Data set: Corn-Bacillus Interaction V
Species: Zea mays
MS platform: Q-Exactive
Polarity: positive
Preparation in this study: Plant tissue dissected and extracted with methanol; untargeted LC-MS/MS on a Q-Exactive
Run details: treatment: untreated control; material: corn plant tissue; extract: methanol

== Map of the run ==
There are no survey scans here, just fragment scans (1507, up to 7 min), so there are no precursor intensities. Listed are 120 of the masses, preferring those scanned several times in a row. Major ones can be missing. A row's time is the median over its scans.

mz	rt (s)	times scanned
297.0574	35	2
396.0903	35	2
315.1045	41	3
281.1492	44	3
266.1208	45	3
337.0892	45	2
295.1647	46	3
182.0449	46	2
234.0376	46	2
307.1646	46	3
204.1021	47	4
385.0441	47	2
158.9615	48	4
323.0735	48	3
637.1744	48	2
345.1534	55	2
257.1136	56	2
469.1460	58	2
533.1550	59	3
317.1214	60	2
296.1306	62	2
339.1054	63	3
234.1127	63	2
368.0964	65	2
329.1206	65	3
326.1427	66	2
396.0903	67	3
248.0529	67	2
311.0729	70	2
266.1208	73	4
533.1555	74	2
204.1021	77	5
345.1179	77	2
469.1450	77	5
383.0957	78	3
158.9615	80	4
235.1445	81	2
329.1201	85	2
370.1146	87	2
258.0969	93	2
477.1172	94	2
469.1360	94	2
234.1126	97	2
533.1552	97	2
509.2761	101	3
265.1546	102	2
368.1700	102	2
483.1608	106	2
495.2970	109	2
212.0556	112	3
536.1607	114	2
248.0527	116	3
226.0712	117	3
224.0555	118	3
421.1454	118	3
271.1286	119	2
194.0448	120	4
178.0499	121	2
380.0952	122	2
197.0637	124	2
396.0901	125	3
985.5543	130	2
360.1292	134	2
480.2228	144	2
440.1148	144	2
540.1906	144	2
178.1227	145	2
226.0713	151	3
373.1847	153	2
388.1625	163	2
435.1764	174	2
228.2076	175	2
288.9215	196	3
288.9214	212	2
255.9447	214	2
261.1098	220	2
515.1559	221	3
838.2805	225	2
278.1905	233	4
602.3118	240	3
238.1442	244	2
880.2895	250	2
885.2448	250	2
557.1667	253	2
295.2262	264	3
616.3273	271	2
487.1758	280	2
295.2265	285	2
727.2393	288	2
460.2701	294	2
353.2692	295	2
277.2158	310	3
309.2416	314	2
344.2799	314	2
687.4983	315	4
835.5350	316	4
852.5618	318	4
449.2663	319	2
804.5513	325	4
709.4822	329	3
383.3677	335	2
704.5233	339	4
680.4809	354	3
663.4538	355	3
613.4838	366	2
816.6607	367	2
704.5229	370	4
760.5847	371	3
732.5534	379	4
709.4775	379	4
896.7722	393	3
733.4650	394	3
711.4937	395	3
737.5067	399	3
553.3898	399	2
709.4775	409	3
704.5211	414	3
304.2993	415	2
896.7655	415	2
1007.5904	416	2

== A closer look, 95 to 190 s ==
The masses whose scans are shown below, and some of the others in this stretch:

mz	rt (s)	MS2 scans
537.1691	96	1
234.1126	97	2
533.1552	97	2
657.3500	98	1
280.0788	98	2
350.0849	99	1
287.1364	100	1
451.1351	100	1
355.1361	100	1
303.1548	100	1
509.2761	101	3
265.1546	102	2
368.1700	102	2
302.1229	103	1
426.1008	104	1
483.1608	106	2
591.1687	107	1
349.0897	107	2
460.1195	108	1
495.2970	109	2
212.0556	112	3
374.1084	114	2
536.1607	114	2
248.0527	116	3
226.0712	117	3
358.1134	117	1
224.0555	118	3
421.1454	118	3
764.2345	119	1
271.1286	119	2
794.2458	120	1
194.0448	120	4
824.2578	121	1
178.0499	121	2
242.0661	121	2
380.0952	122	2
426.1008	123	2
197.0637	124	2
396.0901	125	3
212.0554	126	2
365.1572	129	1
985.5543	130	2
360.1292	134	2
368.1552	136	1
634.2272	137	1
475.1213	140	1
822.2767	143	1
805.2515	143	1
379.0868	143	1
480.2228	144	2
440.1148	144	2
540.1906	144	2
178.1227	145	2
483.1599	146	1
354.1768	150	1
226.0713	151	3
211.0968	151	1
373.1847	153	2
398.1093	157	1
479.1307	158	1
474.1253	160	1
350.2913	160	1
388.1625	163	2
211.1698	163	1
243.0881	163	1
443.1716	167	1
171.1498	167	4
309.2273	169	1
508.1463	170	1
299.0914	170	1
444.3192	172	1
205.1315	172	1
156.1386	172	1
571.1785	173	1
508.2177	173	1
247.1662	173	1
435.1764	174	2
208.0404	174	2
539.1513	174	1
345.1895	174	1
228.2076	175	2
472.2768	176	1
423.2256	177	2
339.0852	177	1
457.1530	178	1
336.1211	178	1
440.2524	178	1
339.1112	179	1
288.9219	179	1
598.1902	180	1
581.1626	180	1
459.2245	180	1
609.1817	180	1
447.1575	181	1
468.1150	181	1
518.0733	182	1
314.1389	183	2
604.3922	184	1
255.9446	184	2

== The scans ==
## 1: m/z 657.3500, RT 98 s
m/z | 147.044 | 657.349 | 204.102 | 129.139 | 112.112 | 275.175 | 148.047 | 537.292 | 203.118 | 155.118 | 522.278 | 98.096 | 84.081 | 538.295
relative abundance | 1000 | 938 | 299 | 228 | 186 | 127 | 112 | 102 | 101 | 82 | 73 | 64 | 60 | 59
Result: Ion formula probably C34H49N4O9+.
Fragment ions:
  657.349 = precursor
  537.292 = C26H41N4O8+
  275.175 = C16H23N2O2+
  204.102 = C12H14NO2+
  203.118 = C12H15N2O+
  155.118 = C8H15N2O+
  147.044 = C9H7O2+
  129.139 = C7H17N2+
  112.112 = C7H14N+
  98.096 = C6H12N+
  84.081 = C5H10N+
Candidates for C34H48N4O9 [M+H]+, with the chance of each:
  0.11 O=C1CC(c2ccc(O)cc2)NCCCNCCCCN(C(=O)C=Cc2ccc(OC3OC(CO)C(O)C(O)C3O)cc2)CCCN1 (in silico)
  0.03 O=C1CC(c2ccc(OC3OC(CO)C(O)C(O)C3O)cc2)NCCCNCCCCN(C(=O)C=Cc2ccc(O)cc2)CCCN1 (in silico)
  0.86 other

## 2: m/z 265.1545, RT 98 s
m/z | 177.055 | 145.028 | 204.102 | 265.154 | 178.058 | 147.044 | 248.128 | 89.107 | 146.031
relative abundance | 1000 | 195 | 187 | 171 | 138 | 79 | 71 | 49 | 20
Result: Feruloylputrescine, C14H20N2O3, [M+H]+, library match (level 2). SMILES COc1cc(C=CC(=O)NCCCCN)ccc1O.
Fragment ions:
  265.154 = precursor
  248.128 = C14H18NO3+
  177.055 = C10H9O3+ feruloyl acylium
  147.044 = C9H7O2+ coumaroyl acylium
  145.028 = C9H5O2+
  89.107 = C4H13N2+ (piece *NCCCCN)

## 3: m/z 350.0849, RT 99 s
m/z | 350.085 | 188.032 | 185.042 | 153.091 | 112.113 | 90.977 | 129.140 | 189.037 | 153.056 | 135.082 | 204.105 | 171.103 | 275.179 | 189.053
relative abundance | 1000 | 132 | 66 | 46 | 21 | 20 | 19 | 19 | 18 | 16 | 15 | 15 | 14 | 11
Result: Ion formula probably C14H17NNaO8+.
Fragment ions:
  350.085 = precursor
  188.032 = C8H7NNaO3+
  185.042 = C6H10NaO5+
  153.091 = C9H13O2+
  153.056 = C11H7N+•

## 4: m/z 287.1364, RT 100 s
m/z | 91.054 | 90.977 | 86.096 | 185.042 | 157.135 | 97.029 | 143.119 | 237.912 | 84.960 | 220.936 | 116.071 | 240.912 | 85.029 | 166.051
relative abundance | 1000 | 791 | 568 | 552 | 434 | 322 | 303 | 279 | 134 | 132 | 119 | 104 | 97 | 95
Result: Elutes with scan 2, and the two masses fit one molecule, C14H20N2O3, as [M+H]+ there and [M+Na]+ here. From this scan alone: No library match. No confident formula. Fragments with one fitting formula: 116.071 C5H10NO2+, 91.054 C7H7+, 86.096 C5H12N+.

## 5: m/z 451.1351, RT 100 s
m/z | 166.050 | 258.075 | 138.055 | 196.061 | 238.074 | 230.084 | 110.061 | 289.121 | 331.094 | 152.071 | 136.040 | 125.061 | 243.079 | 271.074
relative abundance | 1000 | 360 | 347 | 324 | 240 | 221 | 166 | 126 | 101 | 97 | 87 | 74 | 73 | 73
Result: Tentatively HDMBOA, COc1ccc2c(c1)OC(O)C(=O)N2OC (C10H11NO5, [2M+H]+). This ion alone may not settle the call.
Fragment ions:
  258.075 = C14H12NO4+
  238.074 = C14H10N2O2+•
  230.084 = C16H10N2+•
  196.061 = C9H10NO4+
  166.050 = C8H8NO3+
  152.071 = C8H10NO2+
  138.055 = C7H8NO2+
  136.040 = C7H6NO2+
  125.061 = C7H9O2+

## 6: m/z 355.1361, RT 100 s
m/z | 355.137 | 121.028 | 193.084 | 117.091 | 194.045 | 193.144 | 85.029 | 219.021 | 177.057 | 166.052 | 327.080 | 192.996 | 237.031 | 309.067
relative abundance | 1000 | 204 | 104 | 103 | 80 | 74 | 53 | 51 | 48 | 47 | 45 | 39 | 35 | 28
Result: Likely calcium adduct ion: CaC15H27N2O3S+.

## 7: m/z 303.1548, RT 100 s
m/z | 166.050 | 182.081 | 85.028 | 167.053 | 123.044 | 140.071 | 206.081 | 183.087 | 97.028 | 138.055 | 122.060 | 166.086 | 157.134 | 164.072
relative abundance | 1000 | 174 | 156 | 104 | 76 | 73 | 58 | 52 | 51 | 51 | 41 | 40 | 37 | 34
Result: C13H23N2O6+; most likely C13H19NO6 as [M+NH4]+. No structure assigned.
Fragment ions:
  206.081 = C11H12NO3+
  182.081 = C9H12NO3+
  166.086 = C9H12NO2+
  166.050 = C8H8NO3+
  140.071 = C7H10NO2+
  138.055 = C7H8NO2+
  123.044 = C7H7O2+
  122.060 = C7H8NO+
  97.028 = C5H5O2+
  85.028 = C4H5O2+

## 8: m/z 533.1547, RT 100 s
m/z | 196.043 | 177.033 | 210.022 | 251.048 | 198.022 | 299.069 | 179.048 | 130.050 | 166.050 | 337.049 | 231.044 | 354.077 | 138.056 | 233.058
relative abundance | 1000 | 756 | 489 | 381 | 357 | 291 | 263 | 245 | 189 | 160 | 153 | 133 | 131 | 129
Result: C20H29N4O11S+; most likely C20H28N4O11S as [M+H]+. No structure assigned.
Fragment ions:
  337.049 = C14H13N2O6S+
  299.069 = C12H15N2O5S+
  210.022 = C9H8NO3S+
  198.022 = C8H8NO3S+
  196.043 = C9H10NO2S+
  166.050 = C8H8NO3+
  130.050 = C5H8NO3+

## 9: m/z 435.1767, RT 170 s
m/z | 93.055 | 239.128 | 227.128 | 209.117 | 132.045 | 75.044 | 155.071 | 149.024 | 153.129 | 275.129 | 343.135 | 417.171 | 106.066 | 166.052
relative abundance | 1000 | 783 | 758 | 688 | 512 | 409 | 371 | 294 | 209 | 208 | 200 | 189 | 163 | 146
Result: C21H27N2O8+; most likely C21H26N2O8 as [M+H]+. No structure assigned. Class: Benzene and substituted derivatives. This scan alone may not settle the call.
Fragment ions:
  275.129 = C16H19O4+
  239.128 = C13H19O4+
  227.128 = C12H19O4+
  209.117 = C12H17O3+
  166.052 = C11H6N2+•
  155.071 = C8H11O3+
  149.024 = C8H5O3+
  132.045 = C8H6NO+
  93.055 = C3H9O3+
  75.044 = C3H7O2+
Candidates for C21H26N2O8 [M+H]+, with the chance of each:
  0.15 O=C(Nc1ccc(Cc2ccc(NC(=O)OCC(O)CO)cc2)cc1)OCC(O)CO (in silico)
  0.85 other

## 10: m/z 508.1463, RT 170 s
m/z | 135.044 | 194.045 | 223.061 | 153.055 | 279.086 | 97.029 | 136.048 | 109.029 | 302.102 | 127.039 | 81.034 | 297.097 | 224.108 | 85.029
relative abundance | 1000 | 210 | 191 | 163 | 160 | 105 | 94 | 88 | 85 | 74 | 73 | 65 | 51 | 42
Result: Ion formula probably C23H26NO12+.
Fragment ions:
  302.102 = C16H16NO5+
  297.097 = C14H17O7+
  279.086 = C14H15O6+
  224.108 = C15H14NO+
  223.061 = C11H11O5+
  194.045 = C9H8NO4+
  153.055 = C8H9O3+
  135.044 = C8H7O2+
  127.039 = C6H7O3+
  109.029 = C6H5O2+
  97.029 = C5H5O2+
  85.029 = C4H5O2+
  81.034 = C5H5O+

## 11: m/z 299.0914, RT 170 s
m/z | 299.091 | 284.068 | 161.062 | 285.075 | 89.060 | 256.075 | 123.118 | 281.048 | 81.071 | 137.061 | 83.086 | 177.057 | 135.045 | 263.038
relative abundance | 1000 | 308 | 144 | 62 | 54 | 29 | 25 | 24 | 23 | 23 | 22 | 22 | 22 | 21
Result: Ion formula probably C17H15O5+. This ion alone may not settle the call.
Fragment ions:
  299.091 = precursor
  285.075 = C16H13O5+
  284.068 = C16H12O5+•
  81.071 = C6H9+

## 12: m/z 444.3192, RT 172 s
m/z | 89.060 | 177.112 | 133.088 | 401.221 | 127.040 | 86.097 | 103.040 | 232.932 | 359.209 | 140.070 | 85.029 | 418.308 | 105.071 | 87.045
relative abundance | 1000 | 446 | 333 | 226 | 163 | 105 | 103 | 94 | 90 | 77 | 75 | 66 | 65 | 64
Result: Ion formula probably C20H46NO9+. This scan alone may not settle the call.
Fragment ions:
  177.112 = C8H17O4+
  127.040 = C6H7O3+
  89.060 = C4H9O2+
  87.045 = C4H7O2+
  85.029 = C4H5O2+

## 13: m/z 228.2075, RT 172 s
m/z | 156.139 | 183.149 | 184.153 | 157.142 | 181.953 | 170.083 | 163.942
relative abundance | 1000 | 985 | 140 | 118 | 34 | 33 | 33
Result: Ion formula probably C12H26N3O+.
Fragment ions:
  183.149 = C10H19N2O+
  156.139 = C9H18NO+

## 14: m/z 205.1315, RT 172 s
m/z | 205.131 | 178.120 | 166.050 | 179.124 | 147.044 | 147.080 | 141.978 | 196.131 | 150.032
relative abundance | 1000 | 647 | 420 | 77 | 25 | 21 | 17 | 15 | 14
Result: Ion formula probably C10H18N2NaO+.
Fragment ions:
  205.131 = precursor
  178.120 = C9H17NNaO+

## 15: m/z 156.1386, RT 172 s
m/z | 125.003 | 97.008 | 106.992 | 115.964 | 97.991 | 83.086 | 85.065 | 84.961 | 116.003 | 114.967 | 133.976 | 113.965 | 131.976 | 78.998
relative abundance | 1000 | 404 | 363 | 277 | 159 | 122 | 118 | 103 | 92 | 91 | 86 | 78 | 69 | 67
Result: Ion formula C9H18NO+; adduct and structure open. Possibly formed in the source. Much of the strong signal is not assigned to this ion.

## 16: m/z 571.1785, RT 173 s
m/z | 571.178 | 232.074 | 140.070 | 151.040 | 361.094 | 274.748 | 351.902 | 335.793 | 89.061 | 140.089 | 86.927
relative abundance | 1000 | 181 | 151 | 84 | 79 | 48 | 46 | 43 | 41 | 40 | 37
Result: Ion formula C27H32NaO12+; adduct and structure open. This scan alone may not settle the call.

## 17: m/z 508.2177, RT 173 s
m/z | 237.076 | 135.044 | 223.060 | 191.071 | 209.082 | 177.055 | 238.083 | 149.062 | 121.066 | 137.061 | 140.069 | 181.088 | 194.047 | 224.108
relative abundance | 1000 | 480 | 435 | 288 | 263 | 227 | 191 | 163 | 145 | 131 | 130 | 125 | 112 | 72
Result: C25H34NO10+; most likely C25H30O10 as [M+NH4]+. No structure assigned. This scan alone may not settle the call.
Fragment ions:
  238.083 = C12H14O5+•
  237.076 = C12H13O5+
  224.108 = C15H14NO+
  223.060 = C11H11O5+
  209.082 = C11H13O4+
  191.071 = C11H11O3+
  181.088 = C13H11N+•
  177.055 = C10H9O3+
  135.044 = C8H7O2+

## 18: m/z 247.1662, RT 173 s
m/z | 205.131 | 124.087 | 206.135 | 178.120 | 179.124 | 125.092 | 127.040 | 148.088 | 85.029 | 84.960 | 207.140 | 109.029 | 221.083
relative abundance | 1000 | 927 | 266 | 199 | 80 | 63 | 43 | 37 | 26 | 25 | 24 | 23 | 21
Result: Ion formula probably C12H19N6+. The call may need more than this one scan.
Fragment ions:
  205.131 = C10H15N5+•
  124.087 = C6H10N3+

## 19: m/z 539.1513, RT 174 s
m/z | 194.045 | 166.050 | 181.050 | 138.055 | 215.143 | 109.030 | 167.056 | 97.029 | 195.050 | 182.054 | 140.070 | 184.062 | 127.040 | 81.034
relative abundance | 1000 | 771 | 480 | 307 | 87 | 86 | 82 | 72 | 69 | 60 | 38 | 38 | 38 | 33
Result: Ion formula probably C23H27N2O13+.
Fragment ions:
  215.143 = C15H19O+
  194.045 = C9H8NO4+
  181.050 = C9H9O4+
  166.050 = C8H8NO3+
  138.055 = C7H8NO2+
  97.029 = C5H5O2+

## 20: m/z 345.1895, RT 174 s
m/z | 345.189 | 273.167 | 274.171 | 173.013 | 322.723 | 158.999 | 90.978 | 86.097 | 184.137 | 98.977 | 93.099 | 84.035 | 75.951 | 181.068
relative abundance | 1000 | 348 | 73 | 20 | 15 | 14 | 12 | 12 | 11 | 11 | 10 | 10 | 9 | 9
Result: C15H30NaO7+; most likely C15H30O7 as [M+Na]+. No structure assigned. This scan alone may not settle the call.
Fragment ions:
  345.189 = precursor
  273.167 = C12H26NaO5+
Candidates for C15H30O7 [M+Na]+, with the chance of each:
  0.35 CCCCOCCOCCOCCOCCOCCC(=O)O
  0.06 CC(O)COC(C)COC(C)COC(C)COCCC(=O)O
  0.59 other

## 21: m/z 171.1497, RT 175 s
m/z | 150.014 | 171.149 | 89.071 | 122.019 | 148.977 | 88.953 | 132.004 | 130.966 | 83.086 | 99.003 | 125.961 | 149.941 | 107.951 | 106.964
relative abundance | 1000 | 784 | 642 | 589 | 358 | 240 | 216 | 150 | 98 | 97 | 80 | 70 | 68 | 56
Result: Ion formula probably C9H19N2O+. The call may need more than this one scan. Much of the strong signal is not assigned to this ion.

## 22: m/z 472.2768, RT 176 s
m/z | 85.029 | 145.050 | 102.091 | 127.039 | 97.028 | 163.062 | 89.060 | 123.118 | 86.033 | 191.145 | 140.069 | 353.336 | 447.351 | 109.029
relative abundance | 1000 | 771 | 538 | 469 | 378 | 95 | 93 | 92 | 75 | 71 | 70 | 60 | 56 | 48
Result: Ion formula probably C20H42NO11+.
Fragment ions:
  145.050 = C6H9O4+
  127.039 = C6H7O3+
  109.029 = C6H5O2+
  97.028 = C5H5O2+
  89.060 = C4H9O2+
  85.029 = C4H5O2+

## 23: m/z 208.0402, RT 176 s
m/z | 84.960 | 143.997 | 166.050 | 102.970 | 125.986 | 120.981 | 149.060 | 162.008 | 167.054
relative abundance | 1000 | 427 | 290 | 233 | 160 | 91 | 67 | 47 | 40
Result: Likely calcium adduct ion: CaC7H10N3O2+. This scan alone may not settle the call.

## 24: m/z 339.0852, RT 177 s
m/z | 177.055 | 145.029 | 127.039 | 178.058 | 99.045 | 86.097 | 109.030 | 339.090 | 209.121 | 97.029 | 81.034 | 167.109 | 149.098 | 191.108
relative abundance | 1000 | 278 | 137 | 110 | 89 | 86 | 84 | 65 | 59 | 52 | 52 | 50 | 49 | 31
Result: C17H16NaO6+; most likely C17H16O6 as [M+Na]+. No structure assigned. This ion alone may not settle the call.
Fragment ions:
  177.055 = C10H9O3+
  145.029 = C9H5O2+
  127.039 = C6H7O3+
  97.029 = C5H5O2+
  81.034 = C5H5O+

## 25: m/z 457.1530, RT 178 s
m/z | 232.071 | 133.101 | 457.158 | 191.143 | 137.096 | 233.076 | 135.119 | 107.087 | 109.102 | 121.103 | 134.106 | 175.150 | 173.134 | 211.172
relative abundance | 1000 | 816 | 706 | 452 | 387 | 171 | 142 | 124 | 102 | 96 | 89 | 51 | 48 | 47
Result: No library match. No confident formula. Fragments with one fitting formula: 137.096 C9H13O+, 133.101 C10H13+.

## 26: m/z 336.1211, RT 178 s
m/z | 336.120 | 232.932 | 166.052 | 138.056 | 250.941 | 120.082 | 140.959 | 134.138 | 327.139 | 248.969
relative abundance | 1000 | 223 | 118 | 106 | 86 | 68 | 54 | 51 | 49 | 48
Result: Ion formula C18H19NNaO4+; adduct and structure open. This ion alone may not settle the call.

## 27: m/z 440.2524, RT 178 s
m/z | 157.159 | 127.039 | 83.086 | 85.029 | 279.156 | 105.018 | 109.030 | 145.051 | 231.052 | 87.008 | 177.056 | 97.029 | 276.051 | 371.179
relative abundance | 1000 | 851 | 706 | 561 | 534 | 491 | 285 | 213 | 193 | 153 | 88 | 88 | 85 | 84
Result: Ion formula probably C19H38NO10+.
Fragment ions:
  157.159 = C10H21O+
  127.039 = C6H7O3+
  105.018 = C3H5O4+
  97.029 = C5H5O2+
  87.008 = C3H3O3+
  85.029 = C4H5O2+
  83.086 = C6H11+

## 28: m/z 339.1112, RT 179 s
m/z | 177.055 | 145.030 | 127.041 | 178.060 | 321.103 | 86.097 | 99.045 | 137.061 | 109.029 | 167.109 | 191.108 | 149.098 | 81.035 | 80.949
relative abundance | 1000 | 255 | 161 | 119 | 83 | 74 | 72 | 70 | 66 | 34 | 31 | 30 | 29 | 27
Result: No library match. No confident formula.

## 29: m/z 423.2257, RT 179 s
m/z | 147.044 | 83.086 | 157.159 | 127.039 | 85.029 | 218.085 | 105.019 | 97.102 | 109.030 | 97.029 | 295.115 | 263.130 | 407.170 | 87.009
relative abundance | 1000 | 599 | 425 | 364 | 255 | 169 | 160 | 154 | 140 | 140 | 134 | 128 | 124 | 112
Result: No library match. No confident formula. Fragments with one fitting formula: 157.159 C10H21O+, 127.039 C6H7O3+, 85.029 C4H5O2+, 83.086 C6H11+.

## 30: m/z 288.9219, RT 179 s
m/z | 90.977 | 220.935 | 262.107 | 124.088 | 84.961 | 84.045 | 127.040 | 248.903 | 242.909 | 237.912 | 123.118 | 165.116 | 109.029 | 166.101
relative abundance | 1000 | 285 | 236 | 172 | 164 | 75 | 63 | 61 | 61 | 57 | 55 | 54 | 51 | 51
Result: Reads as inorganic or metal-containing ion. This scan alone may not settle the call.

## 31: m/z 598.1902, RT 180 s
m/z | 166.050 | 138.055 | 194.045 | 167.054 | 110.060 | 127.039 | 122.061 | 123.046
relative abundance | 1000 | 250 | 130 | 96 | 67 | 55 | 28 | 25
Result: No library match. No confident formula. Fragments with one fitting formula: 138.055 C7H8NO2+, 127.039 C6H7O3+, 110.060 C6H8NO+.

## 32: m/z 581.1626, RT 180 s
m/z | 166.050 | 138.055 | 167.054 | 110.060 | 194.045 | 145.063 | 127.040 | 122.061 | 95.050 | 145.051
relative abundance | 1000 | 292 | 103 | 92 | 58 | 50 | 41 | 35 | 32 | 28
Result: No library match. No confident formula. Fragments with one fitting formula: 138.055 C7H8NO2+, 110.060 C6H8NO+.

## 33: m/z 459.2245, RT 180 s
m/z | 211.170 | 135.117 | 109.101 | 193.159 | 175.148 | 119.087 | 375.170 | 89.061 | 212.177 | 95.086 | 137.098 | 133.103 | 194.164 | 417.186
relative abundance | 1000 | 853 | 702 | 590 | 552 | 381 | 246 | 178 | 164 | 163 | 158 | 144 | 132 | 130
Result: C22H35O10+; most likely C22H34O10 as [M+H]+. No structure assigned. This scan alone may not settle the call.
Fragment ions:
  211.170 = C13H23O2+
  193.159 = C13H21O+
  175.148 = C13H19+
  135.117 = C10H15+
  109.101 = C8H13+
  95.086 = C7H11+

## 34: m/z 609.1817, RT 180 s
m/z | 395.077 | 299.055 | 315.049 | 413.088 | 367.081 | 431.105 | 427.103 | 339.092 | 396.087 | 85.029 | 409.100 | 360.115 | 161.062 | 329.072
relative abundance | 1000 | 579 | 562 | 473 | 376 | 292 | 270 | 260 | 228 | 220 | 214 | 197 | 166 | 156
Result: Ion formula C28H33O15+; adduct and structure open. Class: Flavonoids.
Fragment ions:
  431.105 = C14H23O15+
  427.103 = C22H19O9+
  413.088 = C21H17O9+
  367.081 = C20H15O7+
  339.092 = C12H19O11+
  329.072 = C10H17O12+
  315.049 = C16H11O7+
  299.055 = C16H11O6+
  85.029 = C4H5O2+

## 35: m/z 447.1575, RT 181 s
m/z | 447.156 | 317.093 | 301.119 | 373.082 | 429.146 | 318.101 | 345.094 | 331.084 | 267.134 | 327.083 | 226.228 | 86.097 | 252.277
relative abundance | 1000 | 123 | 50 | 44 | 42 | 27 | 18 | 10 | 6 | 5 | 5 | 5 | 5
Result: Ion formula probably C20H28N2NaO6S+. This scan alone may not settle the call.
Fragment ions:
  447.156 = precursor
  429.146 = C20H26N2NaO5S+
  373.082 = C16H18N2NaO5S+
  327.083 = C16H16NaO6+
  318.101 = C13H20NO6S+
  317.093 = C14H18N2NaO3S+
  267.134 = C13H19N2O4+
  86.097 = C5H12N+

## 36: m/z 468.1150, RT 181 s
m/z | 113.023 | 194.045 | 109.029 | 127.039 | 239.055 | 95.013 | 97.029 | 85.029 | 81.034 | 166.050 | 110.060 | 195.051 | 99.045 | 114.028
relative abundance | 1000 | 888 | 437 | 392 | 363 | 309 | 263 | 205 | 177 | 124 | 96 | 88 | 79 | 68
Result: Ion formula probably C20H22NO12+.
Fragment ions:
  239.055 = C11H11O6+
  194.045 = C9H8NO4+
  166.050 = C8H8NO3+
  127.039 = C6H7O3+
  113.023 = C5H5O3+
  110.060 = C6H8NO+
  109.029 = C6H5O2+
  97.029 = C5H5O2+
  95.013 = C5H3O2+
  85.029 = C4H5O2+
  81.034 = C5H5O+
Candidates for C20H21NO12 [M+H]+, with the chance of each:
  0.14 COc1ccc2c(c1)OC(OC1OC(COC(=O)c3ccco3)C(O)C(O)C1O)C(=O)N2O (in silico)
  0.86 other

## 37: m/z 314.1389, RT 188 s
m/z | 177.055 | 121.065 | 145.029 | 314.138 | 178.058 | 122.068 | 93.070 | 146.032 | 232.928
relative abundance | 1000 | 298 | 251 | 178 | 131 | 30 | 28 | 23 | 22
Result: C18H19NO4, seen as [M+H]+. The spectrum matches feruloyltyramine, COc1cc(C=CC(O)=NCCc2ccc(O)cc2)ccc1O (MSI level 2).
Fragment ions:
  314.138 = precursor
  177.055 = C10H9O3+
  145.029 = C9H5O2+
  121.065 = C8H9O+ (piece *CCc1ccc(O)cc1)
  93.070 = C7H9+

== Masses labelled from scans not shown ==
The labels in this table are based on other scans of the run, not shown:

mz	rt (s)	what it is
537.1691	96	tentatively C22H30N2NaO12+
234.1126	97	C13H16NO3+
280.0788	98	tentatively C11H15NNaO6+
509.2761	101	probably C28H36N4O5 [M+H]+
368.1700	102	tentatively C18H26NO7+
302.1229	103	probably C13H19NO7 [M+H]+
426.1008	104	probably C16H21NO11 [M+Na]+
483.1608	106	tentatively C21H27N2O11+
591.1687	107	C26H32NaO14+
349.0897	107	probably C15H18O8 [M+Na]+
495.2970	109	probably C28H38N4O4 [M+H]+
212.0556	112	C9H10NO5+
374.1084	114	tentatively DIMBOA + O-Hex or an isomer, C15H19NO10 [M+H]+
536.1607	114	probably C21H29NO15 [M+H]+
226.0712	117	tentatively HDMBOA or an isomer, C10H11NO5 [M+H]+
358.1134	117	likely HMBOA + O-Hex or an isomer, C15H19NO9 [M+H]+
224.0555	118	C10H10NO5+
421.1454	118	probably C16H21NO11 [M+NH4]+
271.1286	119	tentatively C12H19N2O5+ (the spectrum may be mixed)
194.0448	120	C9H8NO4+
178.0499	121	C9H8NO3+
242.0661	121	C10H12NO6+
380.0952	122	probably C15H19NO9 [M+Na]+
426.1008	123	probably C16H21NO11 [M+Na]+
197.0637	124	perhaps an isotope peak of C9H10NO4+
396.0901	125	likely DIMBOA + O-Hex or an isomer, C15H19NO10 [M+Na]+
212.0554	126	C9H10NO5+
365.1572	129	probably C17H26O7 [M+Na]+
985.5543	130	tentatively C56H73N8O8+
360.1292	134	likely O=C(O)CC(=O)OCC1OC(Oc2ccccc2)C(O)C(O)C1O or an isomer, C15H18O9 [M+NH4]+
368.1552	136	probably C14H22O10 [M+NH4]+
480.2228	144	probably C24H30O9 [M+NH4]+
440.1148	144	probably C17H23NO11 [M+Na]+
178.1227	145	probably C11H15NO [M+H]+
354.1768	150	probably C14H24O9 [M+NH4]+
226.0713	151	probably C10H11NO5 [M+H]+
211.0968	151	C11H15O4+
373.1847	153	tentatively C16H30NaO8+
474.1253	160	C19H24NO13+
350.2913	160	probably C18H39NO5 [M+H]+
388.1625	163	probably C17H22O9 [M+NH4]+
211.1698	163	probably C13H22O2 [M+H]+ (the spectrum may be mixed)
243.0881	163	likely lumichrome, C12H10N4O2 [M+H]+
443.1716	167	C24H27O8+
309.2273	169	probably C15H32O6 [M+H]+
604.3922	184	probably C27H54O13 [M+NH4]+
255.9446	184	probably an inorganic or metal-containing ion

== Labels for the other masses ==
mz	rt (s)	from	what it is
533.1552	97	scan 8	probably C20H28N4O11S [M+H]+
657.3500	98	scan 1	tentatively C34H49N4O9+
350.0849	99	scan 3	tentatively C14H17NNaO8+
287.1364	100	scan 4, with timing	probably [M+Na]+ of the molecule that gives 265.1546 (putatively Feruloylputrescine)
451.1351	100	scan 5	tentatively HDMBOA, C10H11NO5 [2M+H]+
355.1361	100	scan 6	probably a calcium adduct ion
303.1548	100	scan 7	probably C13H19NO6 [M+NH4]+
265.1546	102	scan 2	putatively Feruloylputrescine, C14H20N2O3 [M+H]+
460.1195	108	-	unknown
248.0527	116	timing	probably [M+Na]+ of the molecule that gives 226.0712 (tentatively HDMBOA or an isomer)
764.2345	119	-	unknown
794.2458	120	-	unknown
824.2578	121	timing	probably [2M+NH4]+ of the molecule that gives 421.1454 (C16H21NO11)
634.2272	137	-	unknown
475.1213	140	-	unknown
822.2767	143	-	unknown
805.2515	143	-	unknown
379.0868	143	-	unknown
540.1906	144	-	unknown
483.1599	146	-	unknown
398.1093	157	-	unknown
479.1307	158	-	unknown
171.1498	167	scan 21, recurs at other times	tentatively C9H19N2O+ (the spectrum may be mixed) (perhaps background, or a peak's tail)
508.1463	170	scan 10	tentatively C23H26NO12+
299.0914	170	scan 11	tentatively C17H15O5+
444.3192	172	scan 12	tentatively C20H46NO9+
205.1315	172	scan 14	tentatively C10H18N2NaO+
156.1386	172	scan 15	probably C9H18NO+ (the spectrum may be mixed)
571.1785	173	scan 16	probably C27H32NaO12+
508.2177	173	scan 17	probably C25H30O10 [M+NH4]+
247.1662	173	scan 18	tentatively C12H19N6+
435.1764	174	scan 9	probably C21H26N2O8 [M+H]+
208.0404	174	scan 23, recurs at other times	probably a calcium adduct ion (perhaps background, or a peak's tail)
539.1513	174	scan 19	tentatively C23H27N2O13+
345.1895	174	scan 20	probably C15H30O7 [M+Na]+
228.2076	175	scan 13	tentatively C12H26N3O+
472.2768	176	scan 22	tentatively C20H42NO11+
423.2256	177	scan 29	unknown
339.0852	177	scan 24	probably C17H16O6 [M+Na]+
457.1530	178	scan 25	unknown
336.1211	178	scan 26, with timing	probably [M+Na]+ of the molecule that gives 314.1389 (putatively feruloyltyramine)
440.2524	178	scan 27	tentatively C19H38NO10+
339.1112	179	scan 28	unknown
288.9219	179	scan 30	probably an inorganic or metal-containing ion
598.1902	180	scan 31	unknown
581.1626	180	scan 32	unknown
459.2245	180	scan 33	probably C22H34O10 [M+H]+
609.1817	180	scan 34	C28H33O15+
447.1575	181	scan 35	tentatively C20H28N2NaO6S+
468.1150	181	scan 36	tentatively C20H22NO12+
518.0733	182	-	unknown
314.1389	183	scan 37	putatively feruloyltyramine, C18H19NO4 [M+H]+

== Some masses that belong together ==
- At 102 s, 2 masses probably come from one molecule, putatively Feruloylputrescine (C14H20N2O3): 265.1546 [M+H]+ and 287.1364 [M+Na]+.
- At 117 s, 2 masses probably come from one molecule, tentatively HDMBOA or an isomer (C10H11NO5): 226.0712 [M+H]+ and 248.0527 [M+Na]+.
- At 118 s, 2 masses probably come from one molecule, C16H21NO11: 421.1454 [M+NH4]+ and 824.2578 [2M+NH4]+.
- At 183 s, 2 masses probably come from one molecule, putatively feruloyltyramine (C18H19NO4): 314.1389 [M+H]+ and 336.1211 [M+Na]+.